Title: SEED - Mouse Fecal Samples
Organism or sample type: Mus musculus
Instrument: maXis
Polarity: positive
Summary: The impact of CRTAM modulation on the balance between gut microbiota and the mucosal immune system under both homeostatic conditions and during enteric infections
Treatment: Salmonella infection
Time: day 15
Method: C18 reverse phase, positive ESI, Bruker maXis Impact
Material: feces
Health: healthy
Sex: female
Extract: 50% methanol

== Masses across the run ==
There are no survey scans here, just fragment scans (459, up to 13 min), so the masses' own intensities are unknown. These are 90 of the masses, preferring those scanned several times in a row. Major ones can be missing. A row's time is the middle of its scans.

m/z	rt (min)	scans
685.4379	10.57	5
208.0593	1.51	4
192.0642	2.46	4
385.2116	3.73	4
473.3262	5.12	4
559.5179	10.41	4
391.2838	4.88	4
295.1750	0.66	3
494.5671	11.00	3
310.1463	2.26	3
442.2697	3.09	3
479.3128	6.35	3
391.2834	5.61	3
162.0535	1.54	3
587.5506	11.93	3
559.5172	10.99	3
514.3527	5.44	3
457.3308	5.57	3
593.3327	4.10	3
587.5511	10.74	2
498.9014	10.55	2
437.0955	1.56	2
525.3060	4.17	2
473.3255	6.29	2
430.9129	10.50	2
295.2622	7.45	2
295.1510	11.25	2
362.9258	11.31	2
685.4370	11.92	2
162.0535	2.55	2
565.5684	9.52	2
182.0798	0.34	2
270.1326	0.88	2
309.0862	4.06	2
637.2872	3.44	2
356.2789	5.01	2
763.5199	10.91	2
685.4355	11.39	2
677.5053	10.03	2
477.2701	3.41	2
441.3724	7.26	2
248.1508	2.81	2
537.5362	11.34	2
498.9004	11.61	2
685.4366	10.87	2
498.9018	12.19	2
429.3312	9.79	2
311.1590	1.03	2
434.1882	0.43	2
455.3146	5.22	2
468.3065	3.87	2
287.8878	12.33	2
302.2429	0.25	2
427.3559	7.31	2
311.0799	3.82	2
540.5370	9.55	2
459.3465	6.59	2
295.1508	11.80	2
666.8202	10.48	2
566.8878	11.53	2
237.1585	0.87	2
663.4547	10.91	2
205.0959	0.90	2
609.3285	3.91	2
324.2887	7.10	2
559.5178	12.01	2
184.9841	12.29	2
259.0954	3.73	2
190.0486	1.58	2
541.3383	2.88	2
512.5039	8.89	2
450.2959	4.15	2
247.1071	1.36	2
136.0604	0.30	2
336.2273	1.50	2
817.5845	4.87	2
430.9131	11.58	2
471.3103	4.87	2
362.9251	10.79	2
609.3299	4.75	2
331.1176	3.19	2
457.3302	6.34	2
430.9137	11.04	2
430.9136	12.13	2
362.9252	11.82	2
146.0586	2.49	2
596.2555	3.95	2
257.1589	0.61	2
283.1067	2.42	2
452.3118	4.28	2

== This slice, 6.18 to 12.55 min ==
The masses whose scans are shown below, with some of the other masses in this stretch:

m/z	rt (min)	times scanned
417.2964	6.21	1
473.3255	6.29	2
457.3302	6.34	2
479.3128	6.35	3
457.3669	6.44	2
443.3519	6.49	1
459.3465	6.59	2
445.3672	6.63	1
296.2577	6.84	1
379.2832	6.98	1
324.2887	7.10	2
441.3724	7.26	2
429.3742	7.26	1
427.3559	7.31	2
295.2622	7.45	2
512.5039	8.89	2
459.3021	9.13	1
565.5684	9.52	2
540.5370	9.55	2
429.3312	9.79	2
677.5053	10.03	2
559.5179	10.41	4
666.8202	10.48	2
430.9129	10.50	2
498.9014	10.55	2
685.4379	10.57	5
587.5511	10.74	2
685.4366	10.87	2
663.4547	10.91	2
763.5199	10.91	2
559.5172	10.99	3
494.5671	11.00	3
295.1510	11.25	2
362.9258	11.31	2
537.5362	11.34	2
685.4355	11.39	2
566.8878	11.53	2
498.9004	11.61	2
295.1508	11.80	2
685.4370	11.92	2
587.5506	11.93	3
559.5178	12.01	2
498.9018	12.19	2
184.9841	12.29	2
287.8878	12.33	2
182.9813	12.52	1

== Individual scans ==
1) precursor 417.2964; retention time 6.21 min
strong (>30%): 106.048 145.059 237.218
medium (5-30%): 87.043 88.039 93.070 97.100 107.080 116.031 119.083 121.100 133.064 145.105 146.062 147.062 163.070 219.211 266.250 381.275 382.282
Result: Ion C21H41N2O6+, likely [M+H]+ of C21H40N2O6; structure open.
Peak assignments: 87.043 C4H7O2+; 88.039 C3H6NO2+; 97.100 C7H13+; 106.048 C3H8NO3+; 107.080 C3H11N2O2+; 121.100 C9H13+; 133.064 C9H9O+; 145.059 C5H9N2O3+; 163.070 C5H11N2O4+; 237.218 C16H29O+ loss of C5H12N2O5
Candidates for C21H40N2O6 [M+H]+, with the chance of each: 0.18 CCCCCCCCCCCCCC(O)CC(=O)NCC(=O)NC(CO)C(=O)O (in silico); 0.04 CC(C)CCCCCCCCCCC(O)CC(=O)NCC(=O)NC(CO)C(=O)O (in silico); 0.78 none of these

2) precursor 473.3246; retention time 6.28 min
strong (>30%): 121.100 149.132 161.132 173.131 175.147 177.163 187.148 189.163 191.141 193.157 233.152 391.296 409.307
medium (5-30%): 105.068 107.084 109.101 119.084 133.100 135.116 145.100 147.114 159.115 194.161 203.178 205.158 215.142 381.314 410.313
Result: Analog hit: a known compound | C=C(C)C1CCC2(C(=O)O)CCC3(C)C(CCC4C5(C)CCC(=O)C(C)(C)C5C(O)CC43C)C12 | [M+H]+ | delta +1.9793 | +O -CH2. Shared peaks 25, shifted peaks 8. So [M+H]+ of C29H44O5. The formula is firmer than the structure.
Peak assignments: 107.084 C8H11+; 109.101 C8H13+; 119.084 C9H11+; 121.100 C9H13+; 133.100 C10H13+; 135.116 C10H15+; 145.100 C11H13+; 149.132 C11H17+; 159.115 C12H15+; 161.132 C12H17+; 173.131 C13H17+; 175.147 C13H19+; 177.163 C13H21+; 187.148 C14H19+; 189.163 C14H21+; 191.141 C13H19O+; 193.157 C13H21O+; 203.178 C15H23+; 205.158 C14H21O+; 215.142 C15H19O+; 233.152 C15H21O2+; 391.296 C28H39O+; 409.307 C28H41O2+ loss of CH2O2 + H2O

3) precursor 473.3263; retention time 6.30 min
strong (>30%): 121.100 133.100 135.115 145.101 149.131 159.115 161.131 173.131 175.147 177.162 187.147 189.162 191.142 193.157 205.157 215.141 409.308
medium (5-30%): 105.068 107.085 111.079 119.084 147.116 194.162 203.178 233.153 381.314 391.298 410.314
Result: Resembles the [M+H]+ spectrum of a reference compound (C=C(C)C1CCC2(C(=O)O)CCC3(C)C(CCC4C5(C)CCC(=O)C(C)(C)C5C(O)CC43C)C12, m/z 471.3469); the precursor differs by +O -CH2. (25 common, 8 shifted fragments) So [M+H]+ of C29H44O5. The scaffold is a hypothesis.
Peak assignments: 105.068 C8H9+; 107.085 C8H11+; 111.079 C7H11O+; 119.084 C9H11+; 121.100 C9H13+; 133.100 C10H13+; 135.115 C10H15+; 145.101 C11H13+; 147.116 C11H15+; 149.131 C11H17+; 159.115 C12H15+; 161.131 C12H17+; 173.131 C13H17+; 175.147 C13H19+; 177.162 C13H21+; 187.147 C14H19+; 189.162 C14H21+; 191.142 C13H19O+; 193.157 C13H21O+; 203.178 C15H23+; 205.157 C14H21O+; 215.141 C15H19O+; 391.298 C28H39O+; 409.308 C28H41O2+ loss of CH2O2 + H2O

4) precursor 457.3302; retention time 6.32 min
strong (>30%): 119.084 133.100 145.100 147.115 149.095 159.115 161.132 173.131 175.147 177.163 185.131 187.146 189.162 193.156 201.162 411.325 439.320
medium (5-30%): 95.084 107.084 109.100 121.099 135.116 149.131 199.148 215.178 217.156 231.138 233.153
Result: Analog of Betulonic acid (C=C(C)C1CCC2(C(=O)O)CCC3(C)C(CCC4C5(C)CCC(=O)C(C)(C)C5CCC43C)C12); mass difference +1.9793, +O -CH2. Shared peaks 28, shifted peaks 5. So [M+H]+ of C29H44O4. Treat the relationship as a lead only.
Peak assignments: 95.084 C7H11+; 107.084 C8H11+; 109.100 C8H13+; 119.084 C9H11+; 121.099 C9H13+; 133.100 C10H13+; 135.116 C10H15+; 145.100 C11H13+; 147.115 C11H15+; 149.095 C10H13O+; 149.131 C11H17+; 159.115 C12H15+; 161.132 C12H17+; 173.131 C13H17+; 175.147 C13H19+; 177.163 C13H21+; 185.131 C14H17+; 187.146 C14H19+; 189.162 C14H21+; 193.156 C13H21O+; 201.162 C15H21+; 215.178 C16H23+; 217.156 C15H21O+; 233.153 C15H21O2+; 411.325 C28H43O2+ loss of CH2O2; 439.320 C29H43O3+ loss of H2O

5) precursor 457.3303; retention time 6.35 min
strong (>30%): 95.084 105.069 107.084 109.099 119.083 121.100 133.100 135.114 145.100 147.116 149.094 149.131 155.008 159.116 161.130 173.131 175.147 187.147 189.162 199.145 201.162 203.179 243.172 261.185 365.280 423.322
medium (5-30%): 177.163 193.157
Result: Composition C29H45O4+; not identified further.
Peak assignments: 95.084 C7H11+; 105.069 C8H9+; 107.084 C8H11+; 109.099 C8H13+; 119.083 C9H11+; 121.100 C9H13+; 133.100 C10H13+; 135.114 C10H15+; 145.100 C11H13+; 147.116 C11H15+; 149.094 C10H13O+; 149.131 C11H17+; 159.116 C12H15+; 161.130 C12H17+; 173.131 C13H17+; 175.147 C13H19+; 177.163 C13H21+; 187.147 C14H19+; 189.162 C14H21+; 193.157 C13H21O+; 199.145 C15H19+; 201.162 C15H21+; 203.179 C15H23+; 243.172 C17H23O+; 261.185 C17H25O2+ loss of C12H20O2; 365.280 C26H37O+ loss of C3H8O3
Candidates for C29H44O4 [M+H]+, with the chance of each: 0.06 30-Norhederagenin, C=C1CCC2(C(=O)O)CCC3(C)C(=CCC4C5(C)CCC(O)C(C)(CO)C5CCC43C)C2C1; 0.05 CC1=C2C3=CCC4C5(C)CC(O)C(O)C(C)C5CCC4(C)C3(C)CCC2(C(=O)O)CCC1C; 0.89 none of these

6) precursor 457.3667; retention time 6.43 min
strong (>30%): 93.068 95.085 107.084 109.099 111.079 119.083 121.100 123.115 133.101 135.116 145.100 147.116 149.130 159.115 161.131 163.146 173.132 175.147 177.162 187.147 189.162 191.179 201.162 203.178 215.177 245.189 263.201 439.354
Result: Composition C30H49O3+; not identified further. Likely class: Prenol lipids.
Peak assignments: 93.068 C7H9+; 95.085 C7H11+; 107.084 C8H11+; 109.099 C8H13+; 111.079 C7H11O+; 119.083 C9H11+; 121.100 C9H13+; 123.115 C9H15+; 133.101 C10H13+; 135.116 C10H15+; 145.100 C11H13+; 147.116 C11H15+; 149.130 C11H17+; 159.115 C12H15+; 161.131 C12H17+; 163.146 C12H19+; 173.132 C13H17+; 175.147 C13H19+; 177.162 C13H21+; 187.147 C14H19+; 189.162 C14H21+; 191.179 C14H23+; 201.162 C15H21+; 203.178 C15H23+; 215.177 C16H23+; 245.189 C17H25O+; 439.354 C30H47O2+ loss of H2O
Candidates, with the chance of each: 0.10 Betulinic Acid, C=C(C)C1CCC2(C(=O)O)CCC3(C)C(CCC4C5(C)CCC(O)C(C)(C)C5CCC43C)C12 as [M+H]+; 0.03 Soyasapogenol A, CC1(C)CC2C3=CCC4C5(C)CCC(O)C(C)(CO)C5CCC4(C)C3(C)CCC2(C)C(O)C1O as [M+H-H2O]+; 0.87 none of these

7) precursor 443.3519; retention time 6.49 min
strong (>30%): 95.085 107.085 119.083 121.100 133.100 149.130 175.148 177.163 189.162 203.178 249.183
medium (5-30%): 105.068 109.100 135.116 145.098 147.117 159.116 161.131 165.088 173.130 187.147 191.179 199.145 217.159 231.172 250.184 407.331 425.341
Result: Ion C29H47O3+, likely [M+H]+ of C29H46O3; structure open.
Peak assignments: 95.085 C7H11+; 105.068 C8H9+; 107.085 C8H11+; 109.100 C8H13+; 119.083 C9H11+; 121.100 C9H13+; 133.100 C10H13+; 135.116 C10H15+; 147.117 C11H15+; 149.130 C11H17+; 159.116 C12H15+; 161.131 C12H17+; 165.088 C10H13O2+; 173.130 C13H17+; 175.148 C13H19+; 177.163 C13H21+; 187.147 C14H19+; 189.162 C14H21+; 199.145 C15H19+; 203.178 C15H23+; 231.172 C16H23O+; 249.183 C16H25O2+ loss of C13H22O

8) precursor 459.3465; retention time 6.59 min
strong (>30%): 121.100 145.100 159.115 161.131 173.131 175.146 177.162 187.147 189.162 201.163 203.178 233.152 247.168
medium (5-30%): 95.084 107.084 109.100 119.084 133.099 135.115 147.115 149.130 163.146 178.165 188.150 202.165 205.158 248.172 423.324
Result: Ion C29H47O4+, likely [M+H]+ of C29H46O4; structure open.
Peak assignments: 95.084 C7H11+; 107.084 C8H11+; 109.100 C8H13+; 119.084 C9H11+; 121.100 C9H13+; 133.099 C10H13+; 135.115 C10H15+; 145.100 C11H13+; 147.115 C11H15+; 149.130 C11H17+; 159.115 C12H15+; 161.131 C12H17+; 163.146 C12H19+; 173.131 C13H17+; 175.146 C13H19+; 177.162 C13H21+; 187.147 C14H19+; 189.162 C14H21+; 201.163 C15H21+; 203.178 C15H23+; 205.158 C14H21O+; 233.152 C15H21O2+; 247.168 C16H23O2+; 423.324 C29H43O2+ loss of 2 H2O

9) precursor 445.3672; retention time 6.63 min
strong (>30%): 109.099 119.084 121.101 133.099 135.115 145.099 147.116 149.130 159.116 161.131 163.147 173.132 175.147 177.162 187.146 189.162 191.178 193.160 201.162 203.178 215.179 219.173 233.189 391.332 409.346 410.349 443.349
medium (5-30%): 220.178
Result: Ion C29H49O3+, likely [M+H]+ of C29H48O3; structure open.
Peak assignments: 109.099 C8H13+; 119.084 C9H11+; 121.101 C9H13+; 133.099 C10H13+; 135.115 C10H15+; 145.099 C11H13+; 147.116 C11H15+; 149.130 C11H17+; 159.116 C12H15+; 161.131 C12H17+; 163.147 C12H19+; 173.132 C13H17+; 175.147 C13H19+; 177.162 C13H21+; 187.146 C14H19+; 189.162 C14H21+; 191.178 C14H23+; 201.162 C15H21+; 203.178 C15H23+; 215.179 C16H23+; 219.173 C15H23O+; 233.189 C16H25O+; 391.332 C29H43+ loss of 3 H2O

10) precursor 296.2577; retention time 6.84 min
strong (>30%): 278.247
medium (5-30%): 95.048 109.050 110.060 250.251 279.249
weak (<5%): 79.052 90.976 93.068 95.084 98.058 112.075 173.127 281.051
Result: Ion C18H34NO2+, likely [M+H]+ of C18H33NO2; structure open.
Peak assignments: 95.048 C6H7O+; 95.084 C7H11+; 110.060 C6H8NO+ loss of C12H26O; 250.251 C17H32N+ loss of CH2O2; 278.247 C18H32NO+ loss of H2O

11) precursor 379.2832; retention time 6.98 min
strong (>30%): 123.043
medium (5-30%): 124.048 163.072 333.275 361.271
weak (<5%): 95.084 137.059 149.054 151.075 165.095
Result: Composition C23H39O4+; not identified further.
Peak assignments: 123.043 C7H7O2+; 137.059 C8H9O2+; 333.275 C22H37O2+ loss of CH2O2; 361.271 C23H37O3+ loss of H2O

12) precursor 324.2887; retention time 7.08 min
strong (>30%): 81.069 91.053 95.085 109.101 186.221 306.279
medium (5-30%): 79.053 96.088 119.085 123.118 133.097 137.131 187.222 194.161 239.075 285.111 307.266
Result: Composition C20H38NO2+; not identified further.
Peak assignments: 79.053 C6H7+; 81.069 C6H9+; 91.053 C7H7+; 95.085 C7H11+; 109.101 C8H13+; 119.085 C9H11+; 137.131 C10H17+ loss of C10H21NO2; 186.221 C12H28N+ loss of C8H10O2

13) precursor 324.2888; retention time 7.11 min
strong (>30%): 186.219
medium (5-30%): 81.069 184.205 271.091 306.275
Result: Composition C20H38NO2+; not identified further.
Peak assignments: 81.069 C6H9+; 184.205 C12H26N+ loss of C8H12O2; 186.219 C12H28N+ loss of C8H10O2; 306.275 C20H36NO+ loss of H2O

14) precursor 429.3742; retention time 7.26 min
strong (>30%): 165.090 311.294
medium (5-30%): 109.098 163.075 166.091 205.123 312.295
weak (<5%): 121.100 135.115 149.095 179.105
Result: Ion C29H49O2+, likely [M+H]+ of C29H48O2; structure open. This scan alone may not settle the call.
Peak assignments: 135.115 C10H15+; 149.095 C10H13O+; 163.075 C10H11O2+; 165.090 C10H13O2+; 311.294 C20H39O2+ loss of C9H10
Candidates for C29H48O2 [M+H]+, with the chance of each: 0.15 Cc1c(C)c2c(c(C)c1O)CCC(C)(C=CCC(C)CCCC(C)CCCC(C)C)O2; 0.04 Cc1c(C)c2c(c(C)c1O)CCC(C)(CCCC(C)CCCC(C)CCC1CC1C)O2; 0.04 C=C(C)C(CCC(C)CCCC(C)C)CCC1(C)CCc2c(C)c(O)c(C)c(C)c2O1; 0.03 CCCCCCCCCCCCCC=CCC1(C)CCc2c(C)c(O)c(C)c(C)c2O1; 0.74 none of these

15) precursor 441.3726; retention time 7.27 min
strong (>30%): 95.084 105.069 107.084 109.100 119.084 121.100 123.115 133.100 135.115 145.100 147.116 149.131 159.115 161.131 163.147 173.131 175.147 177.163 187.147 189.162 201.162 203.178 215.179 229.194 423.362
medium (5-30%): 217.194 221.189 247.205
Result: C30H48O2, seen as [M+H]+. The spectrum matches Soyaspongenol C, CC1(C)C=CC2(C)CCC3(C)C(=CCC4C5(C)CCC(O)C(C)(CO)C5CCC43C)C2C1 (MSI level 2). A positional isomer or stereoisomer could give the same spectrum.
Peak assignments: 95.084 C7H11+; 105.069 C8H9+; 107.084 C8H11+; 109.100 C8H13+; 119.084 C9H11+; 121.100 C9H13+; 123.115 C9H15+; 133.100 C10H13+; 135.115 C10H15+; 145.100 C11H13+; 147.116 C11H15+; 149.131 C11H17+; 159.115 C12H15+; 161.131 C12H17+; 163.147 C12H19+; 173.131 C13H17+; 175.147 C13H19+; 177.163 C13H21+; 187.147 C14H19+; 189.162 C14H21+; 201.162 C15H21+; 203.178 C15H23+; 215.179 C16H23+; 217.194 C16H25+; 221.189 C15H25O+; 229.194 C17H25+; 247.205 C17H27O+ loss of C13H22O

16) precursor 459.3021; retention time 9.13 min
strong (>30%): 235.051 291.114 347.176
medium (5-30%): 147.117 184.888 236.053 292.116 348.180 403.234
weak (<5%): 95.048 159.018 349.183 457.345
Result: Ion C28H44O3P+, likely [M+H]+ of C28H43O3P; structure open.

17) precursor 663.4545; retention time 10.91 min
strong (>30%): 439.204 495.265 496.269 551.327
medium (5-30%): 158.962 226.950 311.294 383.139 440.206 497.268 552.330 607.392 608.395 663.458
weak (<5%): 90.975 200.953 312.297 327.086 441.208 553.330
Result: [M+H]+, C42H63O4P, C(C)(C)(C)c1ccc(OP(=O)(Oc2ccc(C(C)(C)C)cc2C(C)(C)C)Oc2ccc(C(C)(C)C)cc2C(C)(C)C)c(C(C)(C)C)c1, Tris(2,4-di-tert-butylphenyl)phosphate [level 2].
Peak assignments: 383.139 C22H24O4P+; 495.265 C30H40O4P+ loss of C12H24; 551.327 C34H48O4P+ loss of C8H16

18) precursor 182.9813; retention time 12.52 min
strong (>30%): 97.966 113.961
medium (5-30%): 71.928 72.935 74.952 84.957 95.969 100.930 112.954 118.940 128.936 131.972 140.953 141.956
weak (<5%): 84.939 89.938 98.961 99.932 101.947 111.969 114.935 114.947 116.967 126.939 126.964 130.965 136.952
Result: Likely inorganic or metal-containing ion.

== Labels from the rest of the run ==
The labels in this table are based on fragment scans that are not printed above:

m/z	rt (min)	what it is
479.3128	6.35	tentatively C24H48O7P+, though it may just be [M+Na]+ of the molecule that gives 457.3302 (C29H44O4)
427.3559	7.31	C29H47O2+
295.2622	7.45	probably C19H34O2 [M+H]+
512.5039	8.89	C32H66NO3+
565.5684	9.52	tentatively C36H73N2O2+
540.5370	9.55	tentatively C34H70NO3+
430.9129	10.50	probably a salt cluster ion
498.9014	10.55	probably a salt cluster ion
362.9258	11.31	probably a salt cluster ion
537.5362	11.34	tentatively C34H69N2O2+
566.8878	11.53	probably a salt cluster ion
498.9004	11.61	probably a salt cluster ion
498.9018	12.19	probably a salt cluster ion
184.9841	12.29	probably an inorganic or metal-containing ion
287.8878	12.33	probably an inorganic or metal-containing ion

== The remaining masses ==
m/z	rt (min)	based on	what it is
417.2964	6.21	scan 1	probably C21H40N2O6 [M+H]+
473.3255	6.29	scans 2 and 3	probably C29H44O5 [M+H]+
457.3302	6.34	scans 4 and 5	probably C29H44O4 [M+H]+
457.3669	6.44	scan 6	C30H49O3+
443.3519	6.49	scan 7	probably C29H46O3 [M+H]+
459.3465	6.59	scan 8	probably C29H46O4 [M+H]+
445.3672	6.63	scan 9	probably C29H48O3 [M+H]+
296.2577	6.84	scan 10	probably C18H33NO2 [M+H]+
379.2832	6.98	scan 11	C23H39O4+
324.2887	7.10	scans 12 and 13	C20H38NO2+
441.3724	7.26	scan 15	putatively Soyaspongenol C, C30H48O2 [M+H]+
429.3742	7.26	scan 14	probably C29H48O2 [M+H]+
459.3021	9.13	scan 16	probably C28H43O3P [M+H]+
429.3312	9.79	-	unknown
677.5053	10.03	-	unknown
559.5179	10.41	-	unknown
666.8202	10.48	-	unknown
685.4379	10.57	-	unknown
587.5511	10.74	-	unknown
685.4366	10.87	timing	probably [M+Na]+ of the molecule that gives 663.4547 (putatively Tris(2,4-di-tert-butylphenyl)phosphate), usually a lab contaminant
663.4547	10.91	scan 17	putatively Tris(2,4-di-tert-butylphenyl)phosphate, C42H63O4P [M+H]+, usually a lab contaminant
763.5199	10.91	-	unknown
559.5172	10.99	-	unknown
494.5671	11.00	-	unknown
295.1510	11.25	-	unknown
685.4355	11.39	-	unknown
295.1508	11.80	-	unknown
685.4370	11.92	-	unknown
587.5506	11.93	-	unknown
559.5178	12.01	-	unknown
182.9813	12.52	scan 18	probably an inorganic or metal-containing ion

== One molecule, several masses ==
- At 10.91 min, 2 masses probably come from one molecule, putatively Tris(2,4-di-tert-butylphenyl)phosphate (C42H63O4P), usually a lab contaminant: 663.4547 [M+H]+ and 685.4366 [M+Na]+.